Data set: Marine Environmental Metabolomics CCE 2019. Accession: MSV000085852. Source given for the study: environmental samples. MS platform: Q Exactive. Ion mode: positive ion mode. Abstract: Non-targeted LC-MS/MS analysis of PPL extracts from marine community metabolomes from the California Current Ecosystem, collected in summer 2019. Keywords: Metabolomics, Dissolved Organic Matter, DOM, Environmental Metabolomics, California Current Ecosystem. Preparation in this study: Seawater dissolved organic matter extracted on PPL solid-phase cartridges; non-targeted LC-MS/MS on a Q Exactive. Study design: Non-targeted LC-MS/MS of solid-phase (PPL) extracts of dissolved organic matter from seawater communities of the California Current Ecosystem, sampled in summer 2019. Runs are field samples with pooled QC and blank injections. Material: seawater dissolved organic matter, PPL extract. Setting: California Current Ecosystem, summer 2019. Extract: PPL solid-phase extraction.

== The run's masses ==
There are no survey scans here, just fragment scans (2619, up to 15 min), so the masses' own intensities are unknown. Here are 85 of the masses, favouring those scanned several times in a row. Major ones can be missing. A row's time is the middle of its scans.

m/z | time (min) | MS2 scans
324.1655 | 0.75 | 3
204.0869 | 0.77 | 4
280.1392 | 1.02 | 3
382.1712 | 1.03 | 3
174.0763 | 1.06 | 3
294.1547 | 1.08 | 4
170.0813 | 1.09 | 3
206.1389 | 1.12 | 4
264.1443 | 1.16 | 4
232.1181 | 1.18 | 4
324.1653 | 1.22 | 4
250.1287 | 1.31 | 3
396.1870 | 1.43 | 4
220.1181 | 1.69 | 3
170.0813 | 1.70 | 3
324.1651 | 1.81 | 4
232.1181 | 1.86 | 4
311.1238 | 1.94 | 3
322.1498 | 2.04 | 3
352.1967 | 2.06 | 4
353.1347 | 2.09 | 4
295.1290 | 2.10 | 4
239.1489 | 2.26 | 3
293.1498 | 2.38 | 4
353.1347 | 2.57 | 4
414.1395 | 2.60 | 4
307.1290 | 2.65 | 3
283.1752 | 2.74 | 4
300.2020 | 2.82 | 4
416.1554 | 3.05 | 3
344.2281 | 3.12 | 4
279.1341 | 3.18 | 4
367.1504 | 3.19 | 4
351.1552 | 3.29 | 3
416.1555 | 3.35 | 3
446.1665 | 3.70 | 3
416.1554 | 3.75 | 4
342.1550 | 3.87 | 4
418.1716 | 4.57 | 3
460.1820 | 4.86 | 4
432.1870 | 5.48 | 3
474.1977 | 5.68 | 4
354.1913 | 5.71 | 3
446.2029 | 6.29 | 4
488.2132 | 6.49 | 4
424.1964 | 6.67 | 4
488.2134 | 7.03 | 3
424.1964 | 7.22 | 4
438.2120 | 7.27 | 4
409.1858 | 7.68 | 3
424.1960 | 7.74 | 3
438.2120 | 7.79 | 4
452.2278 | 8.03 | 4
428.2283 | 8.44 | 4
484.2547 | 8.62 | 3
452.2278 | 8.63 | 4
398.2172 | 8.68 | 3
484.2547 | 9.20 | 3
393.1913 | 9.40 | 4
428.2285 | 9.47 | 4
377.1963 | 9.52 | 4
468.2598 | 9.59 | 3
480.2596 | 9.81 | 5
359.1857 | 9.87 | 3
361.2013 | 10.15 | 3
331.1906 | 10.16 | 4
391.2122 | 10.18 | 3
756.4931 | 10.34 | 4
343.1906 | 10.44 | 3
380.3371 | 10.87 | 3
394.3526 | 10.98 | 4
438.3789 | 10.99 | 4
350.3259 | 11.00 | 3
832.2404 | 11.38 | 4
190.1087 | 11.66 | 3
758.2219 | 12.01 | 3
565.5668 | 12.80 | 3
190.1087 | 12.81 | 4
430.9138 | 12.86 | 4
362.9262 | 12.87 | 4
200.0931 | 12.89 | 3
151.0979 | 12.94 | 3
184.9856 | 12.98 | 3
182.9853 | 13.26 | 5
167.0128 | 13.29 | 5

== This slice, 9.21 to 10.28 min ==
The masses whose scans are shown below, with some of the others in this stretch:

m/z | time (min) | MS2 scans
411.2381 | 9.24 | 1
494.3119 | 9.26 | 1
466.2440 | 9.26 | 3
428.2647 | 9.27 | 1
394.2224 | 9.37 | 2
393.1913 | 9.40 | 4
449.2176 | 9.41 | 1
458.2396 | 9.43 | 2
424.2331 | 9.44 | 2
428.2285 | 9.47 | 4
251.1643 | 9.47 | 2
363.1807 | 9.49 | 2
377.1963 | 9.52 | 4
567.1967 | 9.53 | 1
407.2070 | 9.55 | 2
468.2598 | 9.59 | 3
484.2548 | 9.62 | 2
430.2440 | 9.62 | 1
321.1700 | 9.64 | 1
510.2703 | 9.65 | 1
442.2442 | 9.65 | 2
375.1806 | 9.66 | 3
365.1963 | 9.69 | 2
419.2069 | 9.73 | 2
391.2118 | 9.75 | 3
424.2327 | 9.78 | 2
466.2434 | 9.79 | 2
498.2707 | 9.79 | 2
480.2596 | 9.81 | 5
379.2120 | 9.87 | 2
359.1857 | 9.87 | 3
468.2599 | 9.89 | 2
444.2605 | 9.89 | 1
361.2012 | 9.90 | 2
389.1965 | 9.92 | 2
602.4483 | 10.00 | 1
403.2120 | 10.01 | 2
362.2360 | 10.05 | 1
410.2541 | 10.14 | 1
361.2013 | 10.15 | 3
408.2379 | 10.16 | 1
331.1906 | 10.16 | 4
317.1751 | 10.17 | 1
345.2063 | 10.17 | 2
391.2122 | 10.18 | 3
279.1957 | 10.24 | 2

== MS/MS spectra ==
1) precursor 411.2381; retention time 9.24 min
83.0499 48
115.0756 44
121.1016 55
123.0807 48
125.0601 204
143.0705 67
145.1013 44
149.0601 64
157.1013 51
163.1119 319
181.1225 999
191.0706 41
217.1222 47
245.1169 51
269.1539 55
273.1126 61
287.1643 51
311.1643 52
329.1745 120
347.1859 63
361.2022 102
C22H35O7+; most likely C22H34O7 as [M+H]+. No structure assigned. Estimated probability 0.90.
Fragment ions: 361.2022: C21H29O5+; 347.1859: C20H27O5+; 311.1643: C20H23O3+; 217.1222: C14H17O2+; 191.0706: C11H11O3+; 181.1225: C11H17O2+; 163.1119: C11H15O+; 157.1013: C12H13+; 149.0601: C9H9O2+; 145.1013: C11H13+; 143.0705: C7H11O3+; 125.0601: C7H9O2+; 123.0807: C8H11O+; 121.1016: C9H13+; 115.0756: C6H11O2+; 83.0499: C5H7O+

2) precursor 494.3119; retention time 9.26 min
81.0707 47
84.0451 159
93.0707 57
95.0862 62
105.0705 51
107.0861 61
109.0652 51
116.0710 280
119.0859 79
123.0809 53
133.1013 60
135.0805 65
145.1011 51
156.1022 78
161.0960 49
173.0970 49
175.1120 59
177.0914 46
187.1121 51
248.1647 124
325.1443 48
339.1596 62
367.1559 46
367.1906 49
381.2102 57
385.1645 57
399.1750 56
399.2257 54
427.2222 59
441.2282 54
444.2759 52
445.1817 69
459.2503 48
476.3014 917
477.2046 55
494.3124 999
Ion formula C27H44NO7+; adduct and structure open. Estimated probability 1.00.
Fragment ions: 494.3124: precursor; 476.3014: C27H42NO6+ loss of H2O; 444.2759: C26H38NO5+; 248.1647: C15H22NO2+; 187.1121: C13H15O+; 177.0914: C11H13O2+; 175.1120: C12H15O+; 173.0970: C12H13O+; 161.0960: C11H13O+; 156.1022: C8H14NO2+; 145.1011: C11H13+; 135.0805: C9H11O+; 133.1013: C10H13+; 123.0809: C8H11O+; 119.0859: C9H11+; 116.0710: C5H10NO2+; 109.0652: C7H9O+; 107.0861: C8H11+; 105.0705: C8H9+; 95.0862: C7H11+; 93.0707: C7H9+; 84.0451: C4H6NO+; 81.0707: C6H9+

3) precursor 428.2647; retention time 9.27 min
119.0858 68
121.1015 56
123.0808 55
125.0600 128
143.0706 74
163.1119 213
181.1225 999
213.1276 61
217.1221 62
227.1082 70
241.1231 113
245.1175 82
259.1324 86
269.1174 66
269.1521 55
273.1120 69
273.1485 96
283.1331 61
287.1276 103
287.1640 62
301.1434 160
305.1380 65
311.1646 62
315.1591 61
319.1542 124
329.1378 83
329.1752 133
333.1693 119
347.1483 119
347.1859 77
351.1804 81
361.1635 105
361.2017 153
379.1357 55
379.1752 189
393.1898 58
Elutes with scan 1, and the two masses fit one molecule, C22H34O7, as [M+H]+ there and [M+NH4]+ here. So this ion is probably C22H38NO7+.
Fragment ions: 361.2017: C21H29O5+; 351.1804: C19H27O6+; 347.1859: C20H27O5+; 329.1752: C20H25O4+; 315.1591: C19H23O4+; 311.1646: C20H23O3+; 227.1082: C15H15O2+; 213.1276: C15H17O+; 181.1225: C11H17O2+; 163.1119: C11H15O+; 143.0706: C7H11O3+; 125.0600: C7H9O2+; 123.0808: C8H11O+; 121.1015: C9H13+; 119.0858: C9H11+

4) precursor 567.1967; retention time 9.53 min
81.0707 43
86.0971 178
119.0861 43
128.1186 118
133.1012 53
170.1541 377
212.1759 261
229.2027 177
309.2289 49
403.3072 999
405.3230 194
Low-mass fragments fit 133.1012 C10H13+, 128.1186 C6H14N3+, 86.0971 C5H12N+. Ranked ion formulas (unconfirmed): C22H36BrN10OS+ 0.08. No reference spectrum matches.

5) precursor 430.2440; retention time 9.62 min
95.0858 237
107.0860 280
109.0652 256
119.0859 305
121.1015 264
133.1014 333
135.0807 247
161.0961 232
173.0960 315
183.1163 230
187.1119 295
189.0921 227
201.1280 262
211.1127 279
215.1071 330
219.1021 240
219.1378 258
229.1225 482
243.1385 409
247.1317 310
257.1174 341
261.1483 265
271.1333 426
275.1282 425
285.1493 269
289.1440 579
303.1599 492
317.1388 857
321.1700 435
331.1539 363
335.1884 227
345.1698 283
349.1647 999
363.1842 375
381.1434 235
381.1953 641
C21H36NO8+; most likely C21H32O8 as [M+NH4]+. No structure assigned. Estimated probability 0.94.
Fragment ions: 349.1647: C19H25O6+; 345.1698: C20H25O5+; 321.1700: C18H25O5+; 317.1388: C18H21O5+; 303.1599: C18H23O4+; 285.1493: C18H21O3+; 229.1225: C15H17O2+; 219.1021: C13H15O3+; 215.1071: C14H15O2+; 211.1127: C15H15O+; 201.1280: C14H17O+; 189.0921: C12H13O2+; 187.1119: C13H15O+; 173.0960: C12H13O+; 161.0961: C11H13O+; 135.0807: C9H11O+; 133.1014: C10H13+; 121.1015: C9H13+; 119.0859: C9H11+; 109.0652: C7H9O+; 107.0860: C8H11+; 95.0858: C7H11+

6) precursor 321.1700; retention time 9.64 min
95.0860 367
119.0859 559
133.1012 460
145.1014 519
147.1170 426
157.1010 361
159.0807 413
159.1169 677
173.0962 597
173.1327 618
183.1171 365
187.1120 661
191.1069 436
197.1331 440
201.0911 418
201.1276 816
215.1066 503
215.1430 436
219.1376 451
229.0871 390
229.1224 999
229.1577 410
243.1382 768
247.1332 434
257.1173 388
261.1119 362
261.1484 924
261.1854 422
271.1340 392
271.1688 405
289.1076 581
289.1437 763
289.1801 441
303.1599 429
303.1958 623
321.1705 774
C18H25O5+; most likely C18H24O5 as [M+H]+. No structure assigned. Estimated probability 0.83.
Fragment ions: 321.1705: precursor; 303.1599: C18H23O4+ loss of H2O; 289.1437: C17H21O4+ loss of CH4O; 271.1340: C17H19O3+; 257.1173: C16H17O3+; 247.1332: C15H19O3+ loss of C3H6O2; 243.1382: C16H19O2+ loss of C2H6O3; 229.1224: C15H17O2+ loss of C3H8O3; 215.1430: C15H19O+; 215.1066: C14H15O2+; 201.1276: C14H17O+; 201.0911: C13H13O2+; 197.1331: C15H17+; 191.1069: C12H15O2+; 187.1120: C13H15O+; 183.1171: C14H15+; 173.1327: C13H17+; 173.0962: C12H13O+; 159.1169: C12H15+; 159.0807: C11H11O+; 157.1010: C12H13+; 147.1170: C11H15+; 145.1014: C11H13+; 133.1012: C10H13+; 119.0859: C9H11+; 95.0860: C7H11+

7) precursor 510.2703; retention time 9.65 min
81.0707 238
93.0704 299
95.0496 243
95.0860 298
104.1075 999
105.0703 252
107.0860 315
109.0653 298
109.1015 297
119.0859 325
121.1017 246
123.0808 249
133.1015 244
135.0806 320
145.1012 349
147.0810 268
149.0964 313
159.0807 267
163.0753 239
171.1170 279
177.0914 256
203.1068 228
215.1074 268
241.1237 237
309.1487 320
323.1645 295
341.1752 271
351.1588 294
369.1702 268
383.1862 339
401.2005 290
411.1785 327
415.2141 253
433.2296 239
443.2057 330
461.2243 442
Tentative composition C26H40NO9+. Estimated probability 0.57.
Fragment ions: 415.2141: C24H31O6+; 383.1862: C23H27O5+; 241.1237: C16H17O2+; 215.1074: C14H15O2+; 203.1068: C13H15O2+; 177.0914: C11H13O2+; 171.1170: C13H15+; 163.0753: C10H11O2+; 159.0807: C11H11O+; 149.0964: C10H13O+; 147.0810: C10H11O+; 145.1012: C11H13+; 135.0806: C9H11O+; 133.1015: C10H13+; 123.0808: C8H11O+; 121.1017: C9H13+; 119.0859: C9H11+; 109.1015: C8H13+; 109.0653: C7H9O+; 107.0860: C8H11+; 105.0703: C8H9+; 95.0860: C7H11+; 95.0496: C6H7O+; 93.0704: C7H9+; 81.0707: C6H9+

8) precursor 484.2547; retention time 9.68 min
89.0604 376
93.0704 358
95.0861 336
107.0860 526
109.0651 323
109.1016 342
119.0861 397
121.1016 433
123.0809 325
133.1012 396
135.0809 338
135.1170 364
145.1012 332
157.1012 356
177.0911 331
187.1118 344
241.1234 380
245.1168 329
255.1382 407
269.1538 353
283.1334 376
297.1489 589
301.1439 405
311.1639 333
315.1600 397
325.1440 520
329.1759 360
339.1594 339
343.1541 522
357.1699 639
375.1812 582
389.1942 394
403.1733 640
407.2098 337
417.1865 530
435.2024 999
C24H38NO9+; most likely C24H34O9 as [M+NH4]+. No structure assigned. Estimated probability 0.96.
Fragment ions: 435.2024: C23H31O8+; 375.1812: C21H27O6+; 357.1699: C21H25O5+; 339.1594: C21H23O4+; 255.1382: C17H19O2+; 241.1234: C16H17O2+; 187.1118: C13H15O+; 177.0911: C11H13O2+; 157.1012: C12H13+; 145.1012: C11H13+; 135.1170: C10H15+; 135.0809: C9H11O+; 133.1012: C10H13+; 123.0809: C8H11O+; 121.1016: C9H13+; 119.0861: C9H11+; 109.1016: C8H13+; 109.0651: C7H9O+; 107.0860: C8H11+; 95.0861: C7H11+; 93.0704: C7H9+; 89.0604: C4H9O2+

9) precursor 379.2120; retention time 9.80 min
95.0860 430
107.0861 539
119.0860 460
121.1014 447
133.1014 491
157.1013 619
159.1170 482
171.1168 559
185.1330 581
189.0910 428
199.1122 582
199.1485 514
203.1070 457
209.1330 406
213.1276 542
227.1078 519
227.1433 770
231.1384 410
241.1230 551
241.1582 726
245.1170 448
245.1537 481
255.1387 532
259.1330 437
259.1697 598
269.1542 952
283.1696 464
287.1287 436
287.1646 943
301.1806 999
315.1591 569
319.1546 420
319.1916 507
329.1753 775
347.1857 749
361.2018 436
Ion formula C21H31O6+; adduct and structure open. Estimated probability 0.97.
Fragment ions: 361.2018: C21H29O5+ loss of H2O; 347.1857: C20H27O5+ loss of CH4O; 329.1753: C20H25O4+; 319.1916: C19H27O4+ loss of C2H4O2; 319.1546: C18H23O5+ loss of C3H8O; 315.1591: C19H23O4+; 301.1806: C19H25O3+ loss of C2H6O3; 287.1646: C18H23O3+ loss of C3H8O3; 283.1696: C19H23O2+; 269.1542: C18H21O2+; 259.1697: C17H23O2+; 259.1330: C16H19O3+; 245.1537: C16H21O2+; 231.1384: C15H19O2+; 227.1433: C16H19O+; 213.1276: C15H17O+; 203.1070: C13H15O2+; 199.1485: C15H19+; 199.1122: C14H15O+; 189.0910: C12H13O2+; 185.1330: C14H17+; 171.1168: C13H15+; 159.1170: C12H15+; 157.1013: C12H13+; 133.1014: C10H13+; 121.1014: C9H13+; 119.0860: C9H11+; 107.0861: C8H11+; 95.0860: C7H11+

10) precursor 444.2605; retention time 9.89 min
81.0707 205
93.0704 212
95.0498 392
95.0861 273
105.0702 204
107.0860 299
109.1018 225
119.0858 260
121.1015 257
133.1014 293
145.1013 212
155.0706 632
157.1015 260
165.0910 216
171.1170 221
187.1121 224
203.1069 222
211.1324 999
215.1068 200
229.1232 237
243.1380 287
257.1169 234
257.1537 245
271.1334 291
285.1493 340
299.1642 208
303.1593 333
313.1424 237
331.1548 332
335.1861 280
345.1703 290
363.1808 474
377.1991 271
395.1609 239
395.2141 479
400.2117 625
Low-mass fragments fit 171.1170 C13H15+, 157.1015 C12H13+, 155.0706 C8H11O3+, 145.1013 C11H13+, 133.1014 C10H13+, 121.1015 C9H13+, 119.0858 C9H11+, 109.1018 C8H13+, 107.0860 C8H11+, 105.0702 C8H9+, 95.0861 C7H11+, 95.0498 C6H7O+, 93.0704 C7H9+, 81.0707 C6H9+. No formula scored well. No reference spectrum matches.

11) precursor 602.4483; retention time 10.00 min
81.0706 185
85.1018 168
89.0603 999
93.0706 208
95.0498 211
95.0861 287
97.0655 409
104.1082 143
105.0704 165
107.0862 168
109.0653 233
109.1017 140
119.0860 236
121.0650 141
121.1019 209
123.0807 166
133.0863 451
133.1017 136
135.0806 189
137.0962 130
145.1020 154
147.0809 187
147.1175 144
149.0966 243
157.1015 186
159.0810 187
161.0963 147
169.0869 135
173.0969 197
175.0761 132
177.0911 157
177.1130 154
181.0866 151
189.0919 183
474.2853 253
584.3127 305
C29H64NO11+; most likely C29H60O11 as [M+NH4]+. No structure assigned. Estimated probability 0.91.
Candidates for C29H60O11 [M+NH4]+, with the chance of each: CCCCCCCCCOCCOCCOCCOCCOCCOCCOCCOCCOCCOCCO: 0.26; other: 0.74
Fragment ions: 189.0919: C12H13O2+; 181.0866: C10H13O3+; 177.1130: C8H17O4+; 177.0911: C11H13O2+; 175.0761: C11H11O2+; 173.0969: C12H13O+; 169.0869: C9H13O3+; 161.0963: C11H13O+; 159.0810: C11H11O+; 157.1015: C12H13+; 149.0966: C10H13O+; 147.1175: C11H15+; 147.0809: C10H11O+; 145.1020: C11H13+; 137.0962: C9H13O+; 135.0806: C9H11O+; 133.1017: C10H13+; 133.0863: C6H13O3+; 123.0807: C8H11O+; 121.1019: C9H13+; 121.0650: C8H9O+; 119.0860: C9H11+; 109.1017: C8H13+; 109.0653: C7H9O+; 107.0862: C8H11+; 105.0704: C8H9+; 97.0655: C6H9O+; 95.0861: C7H11+; 95.0498: C6H7O+; 93.0706: C7H9+; 89.0603: C4H9O2+; 85.1018: C6H13+; 81.0706: C6H9+

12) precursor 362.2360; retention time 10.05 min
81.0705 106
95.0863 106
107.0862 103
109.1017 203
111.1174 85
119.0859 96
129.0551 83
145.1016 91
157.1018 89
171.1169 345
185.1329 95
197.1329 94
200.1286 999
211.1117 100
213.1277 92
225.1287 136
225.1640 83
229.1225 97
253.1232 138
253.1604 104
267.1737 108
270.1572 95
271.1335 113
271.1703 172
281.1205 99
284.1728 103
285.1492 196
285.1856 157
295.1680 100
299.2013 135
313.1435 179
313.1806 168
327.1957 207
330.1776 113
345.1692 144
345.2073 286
Low-mass fragments fit 171.1169 C13H15+, 157.1018 C12H13+, 145.1016 C11H13+, 129.0551 C6H9O3+, 119.0859 C9H11+, 111.1174 C8H15+, 109.1017 C8H13+, 107.0862 C8H11+, 95.0863 C7H11+, 81.0705 C6H9+. Ranked ion formulas (unconfirmed): C18H36NO4S+ 0.25. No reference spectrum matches.

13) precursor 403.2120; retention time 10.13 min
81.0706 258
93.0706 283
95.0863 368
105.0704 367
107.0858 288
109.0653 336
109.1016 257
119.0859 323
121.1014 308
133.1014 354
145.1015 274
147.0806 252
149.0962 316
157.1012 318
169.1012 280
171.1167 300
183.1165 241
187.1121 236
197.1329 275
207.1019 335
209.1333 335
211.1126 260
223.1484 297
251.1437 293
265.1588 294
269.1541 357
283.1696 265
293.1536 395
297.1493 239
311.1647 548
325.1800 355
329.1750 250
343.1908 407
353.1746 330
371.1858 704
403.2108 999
Ion formula C23H31O6+; adduct and structure open. Estimated probability 1.00.
Fragment ions: 403.2108: precursor; 371.1858: C22H27O5+ loss of CH4O; 343.1908: C21H27O4+ loss of C2H4O2; 329.1750: C20H25O4+ loss of C3H6O2; 325.1800: C21H25O3+ loss of C2H6O3; 311.1647: C20H23O3+ loss of C3H8O3; 297.1493: C19H21O3+; 293.1536: C20H21O2+; 283.1696: C19H23O2+; 269.1541: C18H21O2+; 265.1588: C19H21O+; 251.1437: C18H19O+; 223.1484: C17H19+; 211.1126: C15H15O+; 209.1333: C16H17+; 207.1019: C12H15O3+; 197.1329: C15H17+; 187.1121: C13H15O+; 171.1167: C13H15+; 169.1012: C13H13+; 157.1012: C12H13+; 149.0962: C10H13O+; 147.0806: C10H11O+; 145.1015: C11H13+; 133.1014: C10H13+; 121.1014: C9H13+; 119.0859: C9H11+; 109.1016: C8H13+; 109.0653: C7H9O+; 107.0858: C8H11+; 105.0704: C8H9+; 95.0863: C7H11+; 93.0706: C7H9+; 81.0706: C6H9+

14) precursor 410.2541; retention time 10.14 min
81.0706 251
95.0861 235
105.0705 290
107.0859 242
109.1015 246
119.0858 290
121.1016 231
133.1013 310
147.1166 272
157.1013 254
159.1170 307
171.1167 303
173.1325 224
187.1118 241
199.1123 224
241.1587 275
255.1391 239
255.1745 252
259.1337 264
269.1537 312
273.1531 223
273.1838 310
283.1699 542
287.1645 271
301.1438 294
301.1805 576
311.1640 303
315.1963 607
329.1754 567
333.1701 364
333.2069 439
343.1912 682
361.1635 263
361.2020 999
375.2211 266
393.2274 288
C22H36NO6+; most likely C22H32O6 as [M+NH4]+. No structure assigned. Estimated probability 0.97.
Fragment ions: 393.2274: C22H33O6+ loss of NH3; 361.2020: C21H29O5+; 343.1912: C21H27O4+; 333.2069: C20H29O4+ loss of C2H7NO2; 333.1701: C19H25O5+; 329.1754: C20H25O4+; 315.1963: C20H27O3+; 301.1805: C19H25O3+; 283.1699: C19H23O2+; 199.1123: C14H15O+; 187.1118: C13H15O+; 173.1325: C13H17+; 171.1167: C13H15+; 159.1170: C12H15+; 157.1013: C12H13+; 147.1166: C11H15+; 133.1013: C10H13+; 121.1016: C9H13+; 119.0858: C9H11+; 109.1015: C8H13+; 107.0859: C8H11+; 105.0705: C8H9+; 95.0861: C7H11+; 81.0706: C6H9+

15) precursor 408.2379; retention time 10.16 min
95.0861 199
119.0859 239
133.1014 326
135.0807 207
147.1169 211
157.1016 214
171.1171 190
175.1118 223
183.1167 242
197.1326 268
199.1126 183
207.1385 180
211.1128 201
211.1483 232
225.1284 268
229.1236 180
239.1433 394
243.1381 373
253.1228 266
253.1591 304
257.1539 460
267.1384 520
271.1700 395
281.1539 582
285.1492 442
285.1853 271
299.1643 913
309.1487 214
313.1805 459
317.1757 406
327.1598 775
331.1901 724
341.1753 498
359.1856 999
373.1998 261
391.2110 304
C22H34NO6+; most likely C22H30O6 as [M+NH4]+. No structure assigned. Estimated probability 0.98.
Fragment ions: 359.1856: C21H27O5+; 341.1753: C21H25O4+; 327.1598: C20H23O4+; 317.1757: C19H25O4+ loss of C3H9NO2; 313.1805: C20H25O3+; 309.1487: C20H21O3+; 299.1643: C19H23O3+; 285.1853: C19H25O2+; 281.1539: C19H21O2+; 271.1700: C18H23O2+; 257.1539: C17H21O2+; 243.1381: C16H19O2+; 229.1236: C15H17O2+; 211.1483: C16H19+; 211.1128: C15H15O+; 207.1385: C13H19O2+; 199.1126: C14H15O+; 197.1326: C15H17+; 183.1167: C14H15+; 175.1118: C12H15O+; 171.1171: C13H15+; 157.1016: C12H13+; 147.1169: C11H15+; 135.0807: C9H11O+; 133.1014: C10H13+; 119.0859: C9H11+; 95.0861: C7H11+

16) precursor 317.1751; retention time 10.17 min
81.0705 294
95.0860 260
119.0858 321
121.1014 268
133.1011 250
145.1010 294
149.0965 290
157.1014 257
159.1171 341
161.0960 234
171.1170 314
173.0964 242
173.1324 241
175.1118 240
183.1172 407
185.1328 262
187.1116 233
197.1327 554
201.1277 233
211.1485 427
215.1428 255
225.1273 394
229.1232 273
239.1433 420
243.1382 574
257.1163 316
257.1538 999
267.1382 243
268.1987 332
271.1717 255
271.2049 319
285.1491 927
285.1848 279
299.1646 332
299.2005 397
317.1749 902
Ion formula C19H25O4+; adduct and structure open. Estimated probability 0.99.
Fragment ions: 317.1749: precursor; 299.1646: C19H23O3+ loss of H2O; 285.1491: C18H21O3+ loss of CH4O; 267.1382: C18H19O2+; 257.1538: C17H21O2+ loss of C2H4O2; 243.1382: C16H19O2+ loss of C3H6O2; 239.1433: C17H19O+ loss of C2H6O3; 229.1232: C15H17O2+ loss of C4H8O2; 225.1273: C16H17O+ loss of C3H8O3; 211.1485: C16H19+; 201.1277: C14H17O+; 197.1327: C15H17+; 187.1116: C13H15O+; 185.1328: C14H17+; 183.1172: C14H15+; 175.1118: C12H15O+; 173.1324: C13H17+; 173.0964: C12H13O+; 171.1170: C13H15+; 161.0960: C11H13O+; 159.1171: C12H15+; 157.1014: C12H13+; 149.0965: C10H13O+; 145.1010: C11H13+; 133.1011: C10H13+; 121.1014: C9H13+; 119.0858: C9H11+; 95.0860: C7H11+; 81.0705: C6H9+

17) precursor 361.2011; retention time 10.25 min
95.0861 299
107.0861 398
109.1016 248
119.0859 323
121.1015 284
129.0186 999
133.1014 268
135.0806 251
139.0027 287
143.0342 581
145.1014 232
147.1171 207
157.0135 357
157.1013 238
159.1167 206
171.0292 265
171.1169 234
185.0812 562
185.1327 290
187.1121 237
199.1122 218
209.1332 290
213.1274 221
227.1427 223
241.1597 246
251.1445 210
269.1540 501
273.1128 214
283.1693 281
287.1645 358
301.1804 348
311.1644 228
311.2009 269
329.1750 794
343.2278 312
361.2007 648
Tentative composition C21H29O5+. Estimated probability 0.75.
Fragment ions: 361.2007: precursor; 329.1750: C20H25O4+ loss of CH4O; 311.1644: C20H23O3+; 301.1804: C19H25O3+ loss of C2H4O2; 287.1645: C18H23O3+ loss of C3H6O2; 283.1693: C19H23O2+ loss of C2H6O3; 273.1128: C16H17O4+ loss of C5H12O; 269.1540: C18H21O2+ loss of C3H8O3; 251.1445: C18H19O+; 241.1597: C17H21O+; 213.1274: C15H17O+; 209.1332: C16H17+; 199.1122: C14H15O+; 187.1121: C13H15O+; 185.1327: C14H17+; 185.0812: C9H13O4+; 171.1169: C13H15+; 171.0292: C7H7O5+; 159.1167: C12H15+; 157.1013: C12H13+; 157.0135: C6H5O5+; 147.1171: C11H15+; 145.1014: C11H13+; 143.0342: C6H7O4+; 135.0806: C9H11O+; 133.1014: C10H13+; 129.0186: C5H5O4+; 121.1015: C9H13+; 119.0859: C9H11+; 109.1016: C8H13+; 107.0861: C8H11+; 95.0861: C7H11+

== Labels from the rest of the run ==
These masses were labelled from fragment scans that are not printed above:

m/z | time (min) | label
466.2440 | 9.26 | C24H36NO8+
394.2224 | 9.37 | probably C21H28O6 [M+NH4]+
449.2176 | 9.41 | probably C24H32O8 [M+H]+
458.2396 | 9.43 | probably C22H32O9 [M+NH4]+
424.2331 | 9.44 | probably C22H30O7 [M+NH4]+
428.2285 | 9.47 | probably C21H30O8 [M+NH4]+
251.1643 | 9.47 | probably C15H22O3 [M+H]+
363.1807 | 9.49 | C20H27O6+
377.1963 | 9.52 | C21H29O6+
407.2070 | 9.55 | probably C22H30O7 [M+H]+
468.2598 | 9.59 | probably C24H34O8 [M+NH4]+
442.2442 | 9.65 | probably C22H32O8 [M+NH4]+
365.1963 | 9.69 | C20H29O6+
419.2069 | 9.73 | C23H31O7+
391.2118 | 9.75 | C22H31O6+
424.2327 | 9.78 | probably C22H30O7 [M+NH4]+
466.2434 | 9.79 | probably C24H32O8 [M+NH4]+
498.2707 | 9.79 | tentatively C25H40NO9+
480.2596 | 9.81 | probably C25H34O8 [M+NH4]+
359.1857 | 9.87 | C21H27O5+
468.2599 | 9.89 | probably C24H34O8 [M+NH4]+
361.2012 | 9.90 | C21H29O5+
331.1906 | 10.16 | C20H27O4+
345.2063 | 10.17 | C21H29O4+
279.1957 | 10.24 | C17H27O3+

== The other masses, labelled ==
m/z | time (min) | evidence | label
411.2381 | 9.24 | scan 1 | probably C22H34O7 [M+H]+
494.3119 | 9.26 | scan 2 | C27H44NO7+
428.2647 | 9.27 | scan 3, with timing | probably [M+NH4]+ of the molecule that gives 411.2381 (C22H34O7)
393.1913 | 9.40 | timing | probably [M+H-H2O]+ of the molecule that gives 428.2285 (C21H30O8)
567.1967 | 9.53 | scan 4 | no label
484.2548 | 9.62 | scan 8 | probably C24H34O9 [M+NH4]+
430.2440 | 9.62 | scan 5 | probably C21H32O8 [M+NH4]+
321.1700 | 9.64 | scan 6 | probably C18H24O5 [M+H]+
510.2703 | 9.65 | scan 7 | tentatively C26H40NO9+
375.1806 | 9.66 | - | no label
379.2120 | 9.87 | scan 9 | C21H31O6+
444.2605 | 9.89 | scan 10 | no label
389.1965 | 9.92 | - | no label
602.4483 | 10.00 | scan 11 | probably C29H60O11 [M+NH4]+
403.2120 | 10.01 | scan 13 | C23H31O6+
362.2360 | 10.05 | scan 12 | no label
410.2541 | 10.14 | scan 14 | probably C22H32O6 [M+NH4]+
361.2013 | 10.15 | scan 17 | tentatively C21H29O5+
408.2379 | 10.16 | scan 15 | probably C22H30O6 [M+NH4]+
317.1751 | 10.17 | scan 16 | C19H25O4+
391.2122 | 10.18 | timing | probably [M+H]+ of the molecule that gives 408.2379 (C22H30O6)

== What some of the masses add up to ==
- At 9.24 min, 2 masses probably come from one molecule, C22H34O7: 411.2381 [M+H]+ and 428.2647 [M+NH4]+.
- At 9.47 min, 2 masses probably come from one molecule, C21H30O8: 428.2285 [M+NH4]+ and 393.1913 [M+H-H2O]+.
- At 10.16 min, 2 masses probably come from one molecule, C22H30O6: 408.2379 [M+NH4]+ and 391.2122 [M+H]+.